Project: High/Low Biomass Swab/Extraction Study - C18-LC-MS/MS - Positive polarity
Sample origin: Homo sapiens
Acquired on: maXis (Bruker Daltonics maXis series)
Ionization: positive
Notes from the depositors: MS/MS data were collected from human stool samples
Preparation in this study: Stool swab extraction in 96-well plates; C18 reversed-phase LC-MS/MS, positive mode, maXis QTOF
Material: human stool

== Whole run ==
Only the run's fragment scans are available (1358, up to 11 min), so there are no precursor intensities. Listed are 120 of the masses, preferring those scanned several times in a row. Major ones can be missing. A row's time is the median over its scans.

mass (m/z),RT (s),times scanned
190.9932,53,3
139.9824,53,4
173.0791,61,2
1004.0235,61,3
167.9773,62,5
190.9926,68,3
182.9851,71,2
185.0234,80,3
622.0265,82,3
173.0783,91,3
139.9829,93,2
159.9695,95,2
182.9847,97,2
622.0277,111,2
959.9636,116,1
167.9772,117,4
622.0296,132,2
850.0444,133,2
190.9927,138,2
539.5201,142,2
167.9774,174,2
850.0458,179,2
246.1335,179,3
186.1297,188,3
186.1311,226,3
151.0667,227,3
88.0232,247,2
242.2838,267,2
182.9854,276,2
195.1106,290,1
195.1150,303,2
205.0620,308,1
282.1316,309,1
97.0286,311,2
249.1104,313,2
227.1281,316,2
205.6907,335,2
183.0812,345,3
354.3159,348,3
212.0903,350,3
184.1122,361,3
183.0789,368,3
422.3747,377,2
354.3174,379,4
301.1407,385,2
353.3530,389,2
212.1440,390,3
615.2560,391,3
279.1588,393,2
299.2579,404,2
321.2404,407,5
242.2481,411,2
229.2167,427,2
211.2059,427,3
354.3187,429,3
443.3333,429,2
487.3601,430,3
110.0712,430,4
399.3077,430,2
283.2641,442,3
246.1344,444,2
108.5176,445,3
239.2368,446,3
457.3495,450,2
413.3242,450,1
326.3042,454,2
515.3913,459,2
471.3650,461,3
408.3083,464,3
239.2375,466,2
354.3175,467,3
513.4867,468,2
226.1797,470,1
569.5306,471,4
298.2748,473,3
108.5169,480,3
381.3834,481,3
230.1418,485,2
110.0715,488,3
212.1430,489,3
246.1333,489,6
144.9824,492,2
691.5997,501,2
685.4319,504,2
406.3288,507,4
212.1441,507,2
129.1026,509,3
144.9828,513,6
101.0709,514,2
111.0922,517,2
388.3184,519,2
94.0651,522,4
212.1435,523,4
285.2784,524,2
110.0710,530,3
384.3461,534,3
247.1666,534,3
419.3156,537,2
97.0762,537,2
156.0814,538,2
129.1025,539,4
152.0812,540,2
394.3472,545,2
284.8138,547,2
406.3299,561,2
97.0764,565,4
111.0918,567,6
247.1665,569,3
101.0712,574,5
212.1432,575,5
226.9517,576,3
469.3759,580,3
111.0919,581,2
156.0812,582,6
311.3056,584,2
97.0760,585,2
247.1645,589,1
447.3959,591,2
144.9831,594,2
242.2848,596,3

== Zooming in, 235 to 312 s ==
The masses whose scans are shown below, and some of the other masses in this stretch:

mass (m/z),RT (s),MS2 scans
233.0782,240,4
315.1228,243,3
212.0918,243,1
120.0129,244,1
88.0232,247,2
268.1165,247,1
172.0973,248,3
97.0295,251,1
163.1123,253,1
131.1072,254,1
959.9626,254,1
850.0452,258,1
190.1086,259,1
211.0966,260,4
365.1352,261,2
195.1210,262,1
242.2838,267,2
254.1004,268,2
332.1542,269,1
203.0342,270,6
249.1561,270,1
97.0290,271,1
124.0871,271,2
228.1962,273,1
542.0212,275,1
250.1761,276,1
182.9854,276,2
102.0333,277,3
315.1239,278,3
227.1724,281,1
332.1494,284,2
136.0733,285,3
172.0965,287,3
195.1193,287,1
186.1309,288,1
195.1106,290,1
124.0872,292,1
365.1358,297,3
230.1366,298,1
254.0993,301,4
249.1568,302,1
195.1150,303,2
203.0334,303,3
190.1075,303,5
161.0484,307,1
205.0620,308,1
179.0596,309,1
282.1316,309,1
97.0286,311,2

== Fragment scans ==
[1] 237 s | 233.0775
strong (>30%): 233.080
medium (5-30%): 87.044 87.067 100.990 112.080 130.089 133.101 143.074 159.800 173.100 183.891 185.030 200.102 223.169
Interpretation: Tentative composition C11H14NaO4+. This ion alone may not settle the call. Some main peaks are unassigned, so the spectrum may be mixed.

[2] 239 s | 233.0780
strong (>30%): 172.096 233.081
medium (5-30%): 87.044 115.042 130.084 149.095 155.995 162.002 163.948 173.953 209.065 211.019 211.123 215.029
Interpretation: Tentative composition C11H14NaO4+. This ion alone may not settle the call.

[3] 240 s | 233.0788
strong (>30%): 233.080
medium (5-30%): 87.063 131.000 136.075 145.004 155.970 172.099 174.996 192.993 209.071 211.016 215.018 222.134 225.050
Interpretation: Tentative composition C11H14NaO4+. This ion alone may not settle the call.

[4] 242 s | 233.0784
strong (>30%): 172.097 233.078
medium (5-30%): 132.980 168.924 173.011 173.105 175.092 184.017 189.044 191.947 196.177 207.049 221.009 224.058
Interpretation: Tentative composition C11H14NaO4+. This ion alone may not settle the call. Some main peaks are unassigned, so the spectrum may be mixed.

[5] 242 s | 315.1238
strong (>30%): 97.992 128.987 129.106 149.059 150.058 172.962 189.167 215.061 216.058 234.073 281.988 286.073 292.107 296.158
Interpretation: Tentative composition C18H19O5+. A better scan would help confirm this. Some main peaks are unassigned, so the spectrum may be mixed.

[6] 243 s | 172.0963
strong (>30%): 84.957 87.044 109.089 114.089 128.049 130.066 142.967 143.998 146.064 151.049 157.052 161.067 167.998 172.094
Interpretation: Fragments with one fitting formula: 87.044 C4H7O2+. No formula scored well. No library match.

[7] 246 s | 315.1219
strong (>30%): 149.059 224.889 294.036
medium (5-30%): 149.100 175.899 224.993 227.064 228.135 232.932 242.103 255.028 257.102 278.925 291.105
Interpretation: Tentative composition C18H19O5+. A better scan would help confirm this. Some main peaks are unassigned, so the spectrum may be mixed.

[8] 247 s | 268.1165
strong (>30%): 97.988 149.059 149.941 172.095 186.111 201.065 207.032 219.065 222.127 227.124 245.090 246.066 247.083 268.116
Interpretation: No formula scored well. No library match.

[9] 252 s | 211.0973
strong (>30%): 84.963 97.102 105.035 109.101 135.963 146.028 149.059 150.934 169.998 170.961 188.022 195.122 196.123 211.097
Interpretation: Tentative composition C11H15O4+. A better scan would help confirm this. Some main peaks are unassigned, so the spectrum may be mixed.

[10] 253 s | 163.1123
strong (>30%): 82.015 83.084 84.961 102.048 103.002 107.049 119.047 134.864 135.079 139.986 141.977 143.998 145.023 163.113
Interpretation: Neutral losses: C4H8 to 107.049. No formula scored well. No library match.

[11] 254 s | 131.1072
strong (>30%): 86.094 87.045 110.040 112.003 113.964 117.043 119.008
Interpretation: Tentative composition C7H15O2+.

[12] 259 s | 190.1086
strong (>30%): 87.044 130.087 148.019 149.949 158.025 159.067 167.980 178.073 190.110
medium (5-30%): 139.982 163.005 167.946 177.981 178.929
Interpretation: Neutral losses: CH5N to 159.067, C2H4O2 to 130.087. Fragments with one fitting formula: 130.087 C6H12NO2+, 87.044 C4H7O2+. No formula scored well. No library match.

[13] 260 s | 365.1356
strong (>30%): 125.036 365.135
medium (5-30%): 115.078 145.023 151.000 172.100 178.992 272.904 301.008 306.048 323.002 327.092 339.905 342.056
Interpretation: Composition C20H22NaO5+; not identified further. This ion alone may not settle the call. Some main peaks are unassigned, so the spectrum may be mixed.

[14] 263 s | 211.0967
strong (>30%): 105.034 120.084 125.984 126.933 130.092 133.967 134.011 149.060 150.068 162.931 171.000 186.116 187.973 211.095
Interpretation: Tentative composition C11H15O4+. Some main peaks are unassigned, so the spectrum may be mixed.

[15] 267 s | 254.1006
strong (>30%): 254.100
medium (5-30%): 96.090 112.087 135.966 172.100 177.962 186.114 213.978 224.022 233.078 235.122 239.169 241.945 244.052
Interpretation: Tentative composition C10H17NNaO5+. A better scan would help confirm this. Some main peaks are unassigned, so the spectrum may be mixed.

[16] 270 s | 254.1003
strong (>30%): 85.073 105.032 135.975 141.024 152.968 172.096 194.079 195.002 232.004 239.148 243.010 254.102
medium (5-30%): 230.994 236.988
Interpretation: Tentative composition C10H17NNaO5+. A better scan would help confirm this. Some main peaks are unassigned, so the spectrum may be mixed.

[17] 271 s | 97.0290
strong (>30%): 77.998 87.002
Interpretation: Tentative composition C5H5O2+. May be an in-source fragment. Some main peaks are unassigned, so the spectrum may be mixed.

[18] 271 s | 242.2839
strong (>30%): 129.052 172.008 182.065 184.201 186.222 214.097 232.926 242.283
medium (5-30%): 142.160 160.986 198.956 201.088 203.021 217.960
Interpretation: Tentative composition C16H36N+. Some main peaks are unassigned, so the spectrum may be mixed.

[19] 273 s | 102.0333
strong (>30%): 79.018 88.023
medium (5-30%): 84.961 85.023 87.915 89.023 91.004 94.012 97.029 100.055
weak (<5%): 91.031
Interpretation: No formula scored well. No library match.

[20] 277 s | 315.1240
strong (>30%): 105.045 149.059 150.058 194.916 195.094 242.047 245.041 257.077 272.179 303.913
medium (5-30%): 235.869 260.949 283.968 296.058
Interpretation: Tentative composition C18H19O5+. Some main peaks are unassigned, so the spectrum may be mixed.

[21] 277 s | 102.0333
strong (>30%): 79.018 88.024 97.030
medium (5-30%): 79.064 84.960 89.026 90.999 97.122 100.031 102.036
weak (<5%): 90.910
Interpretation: No formula scored well. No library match.

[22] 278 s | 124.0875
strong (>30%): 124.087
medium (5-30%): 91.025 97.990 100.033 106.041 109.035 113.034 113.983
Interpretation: Tentative composition C6H10N3+. A better scan would help confirm this.

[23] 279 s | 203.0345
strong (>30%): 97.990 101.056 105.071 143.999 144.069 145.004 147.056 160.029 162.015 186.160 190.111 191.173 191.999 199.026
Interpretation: Neutral losses: HNCO to 160.029. No formula scored well. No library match.

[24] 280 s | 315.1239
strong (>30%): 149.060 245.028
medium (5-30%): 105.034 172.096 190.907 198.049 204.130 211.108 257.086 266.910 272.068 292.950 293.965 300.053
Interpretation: Tentative composition C18H19O5+. Some main peaks are unassigned, so the spectrum may be mixed.

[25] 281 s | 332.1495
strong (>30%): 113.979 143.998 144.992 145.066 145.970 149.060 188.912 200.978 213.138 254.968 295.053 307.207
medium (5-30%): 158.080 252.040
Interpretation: Tentative composition C18H22NO5+. Some main peaks are unassigned, so the spectrum may be mixed.

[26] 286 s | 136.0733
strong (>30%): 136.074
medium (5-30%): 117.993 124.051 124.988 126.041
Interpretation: Tentative composition C6H11NNaO+. A better scan would help confirm this.

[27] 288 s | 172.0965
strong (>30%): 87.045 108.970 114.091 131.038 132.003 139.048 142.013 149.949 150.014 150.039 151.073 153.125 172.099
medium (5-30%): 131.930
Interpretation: Fragments with one fitting formula: 87.045 C4H7O2+. No formula scored well. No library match.

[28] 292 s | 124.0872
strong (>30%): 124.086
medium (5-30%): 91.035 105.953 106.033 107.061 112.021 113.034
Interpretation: Tentative composition C6H10N3+. A better scan would help confirm this.

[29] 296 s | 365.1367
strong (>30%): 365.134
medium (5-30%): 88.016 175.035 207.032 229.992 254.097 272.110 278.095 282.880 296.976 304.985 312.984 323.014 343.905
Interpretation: Composition C20H22NaO5+; not identified further. This ion alone may not settle the call. Some main peaks are unassigned, so the spectrum may be mixed.

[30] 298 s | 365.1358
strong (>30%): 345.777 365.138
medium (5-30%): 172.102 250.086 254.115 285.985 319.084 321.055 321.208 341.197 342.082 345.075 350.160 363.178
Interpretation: Composition C20H22NaO5+; not identified further. This ion alone may not settle the call. Some main peaks are unassigned, so the spectrum may be mixed.

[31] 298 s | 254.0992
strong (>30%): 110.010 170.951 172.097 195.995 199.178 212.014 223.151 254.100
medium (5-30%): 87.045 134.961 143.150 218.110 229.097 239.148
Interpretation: Fragments with one fitting formula: 87.045 C4H7O2+. No formula scored well. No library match.

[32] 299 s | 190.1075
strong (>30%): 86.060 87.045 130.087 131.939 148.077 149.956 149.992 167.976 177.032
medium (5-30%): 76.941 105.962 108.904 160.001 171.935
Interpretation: Tentative composition C8H16NO4+. Some main peaks are unassigned, so the spectrum may be mixed.

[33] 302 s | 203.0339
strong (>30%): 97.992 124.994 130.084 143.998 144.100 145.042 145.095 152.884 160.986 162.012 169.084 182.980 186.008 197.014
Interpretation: Neutral losses: NH3 to 186.008, C3H6 to 160.986. No formula scored well. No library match.

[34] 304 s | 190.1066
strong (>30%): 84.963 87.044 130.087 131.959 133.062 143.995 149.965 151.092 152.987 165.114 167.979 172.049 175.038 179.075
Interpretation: Neutral losses: C2H4O2 to 130.087. Fragments with one fitting formula: 87.044 C4H7O2+. No formula scored well. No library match.

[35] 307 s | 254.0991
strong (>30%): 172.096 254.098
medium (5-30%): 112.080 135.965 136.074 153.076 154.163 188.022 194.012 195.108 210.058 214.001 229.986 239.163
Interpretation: Tentative composition C10H17NNaO5+. A better scan would help confirm this.

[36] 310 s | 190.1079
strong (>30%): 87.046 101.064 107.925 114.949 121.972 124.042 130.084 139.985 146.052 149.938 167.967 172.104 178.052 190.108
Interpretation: Tentative composition C8H16NO4+. A better scan would help confirm this. Some main peaks are unassigned, so the spectrum may be mixed.

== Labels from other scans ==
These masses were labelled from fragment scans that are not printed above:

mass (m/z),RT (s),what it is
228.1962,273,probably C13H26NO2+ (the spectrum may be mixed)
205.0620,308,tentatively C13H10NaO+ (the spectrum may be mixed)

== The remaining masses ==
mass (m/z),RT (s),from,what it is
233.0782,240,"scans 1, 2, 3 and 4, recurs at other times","tentatively C11H14NaO4+ (the spectrum may be mixed) (perhaps background, or a peak's tail)"
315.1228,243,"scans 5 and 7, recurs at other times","tentatively C18H19O5+ (the spectrum may be mixed) (perhaps background, or a peak's tail)"
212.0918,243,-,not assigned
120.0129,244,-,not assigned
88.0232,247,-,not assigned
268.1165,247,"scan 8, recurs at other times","not assigned (perhaps background, or a peak's tail)"
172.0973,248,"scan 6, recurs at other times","not assigned (perhaps background, or a peak's tail)"
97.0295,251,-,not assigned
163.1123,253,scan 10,not assigned
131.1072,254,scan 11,tentatively C7H15O2+
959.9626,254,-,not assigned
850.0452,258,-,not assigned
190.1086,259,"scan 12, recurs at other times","not assigned (perhaps background, or a peak's tail)"
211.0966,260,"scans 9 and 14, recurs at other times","tentatively C11H15O4+ (the spectrum may be mixed) (perhaps background, or a peak's tail)"
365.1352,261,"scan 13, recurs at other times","probably C20H22NaO5+ (the spectrum may be mixed) (perhaps background, or a peak's tail)"
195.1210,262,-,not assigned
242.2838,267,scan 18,tentatively C16H36N+ (the spectrum may be mixed)
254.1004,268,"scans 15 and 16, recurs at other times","tentatively C10H17NNaO5+ (the spectrum may be mixed) (perhaps background, or a peak's tail)"
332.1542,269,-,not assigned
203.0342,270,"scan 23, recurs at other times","not assigned (perhaps background, or a peak's tail)"
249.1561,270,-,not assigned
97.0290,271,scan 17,tentatively C5H5O2+ (the spectrum may be mixed)
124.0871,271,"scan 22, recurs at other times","tentatively C6H10N3+ (perhaps background, or a peak's tail)"
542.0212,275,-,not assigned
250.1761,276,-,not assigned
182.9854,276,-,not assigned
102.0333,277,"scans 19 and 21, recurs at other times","not assigned (perhaps background, or a peak's tail)"
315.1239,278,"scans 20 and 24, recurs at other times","tentatively C18H19O5+ (the spectrum may be mixed) (perhaps background, or a peak's tail)"
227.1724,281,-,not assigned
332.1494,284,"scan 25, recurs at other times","tentatively C18H22NO5+ (the spectrum may be mixed) (perhaps background, or a peak's tail)"
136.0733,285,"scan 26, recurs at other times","tentatively C6H11NNaO+ (perhaps background, or a peak's tail)"
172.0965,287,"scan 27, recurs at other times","not assigned (perhaps background, or a peak's tail)"
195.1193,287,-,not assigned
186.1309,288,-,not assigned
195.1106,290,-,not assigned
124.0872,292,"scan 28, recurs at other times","tentatively C6H10N3+ (perhaps background, or a peak's tail)"
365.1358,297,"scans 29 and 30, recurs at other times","probably C20H22NaO5+ (the spectrum may be mixed) (perhaps background, or a peak's tail)"
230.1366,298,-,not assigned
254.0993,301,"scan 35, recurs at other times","tentatively C10H17NNaO5+ (perhaps background, or a peak's tail)"
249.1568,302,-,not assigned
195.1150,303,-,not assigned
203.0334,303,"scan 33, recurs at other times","not assigned (perhaps background, or a peak's tail)"
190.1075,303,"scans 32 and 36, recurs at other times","tentatively C8H16NO4+ (the spectrum may be mixed) (perhaps background, or a peak's tail)"
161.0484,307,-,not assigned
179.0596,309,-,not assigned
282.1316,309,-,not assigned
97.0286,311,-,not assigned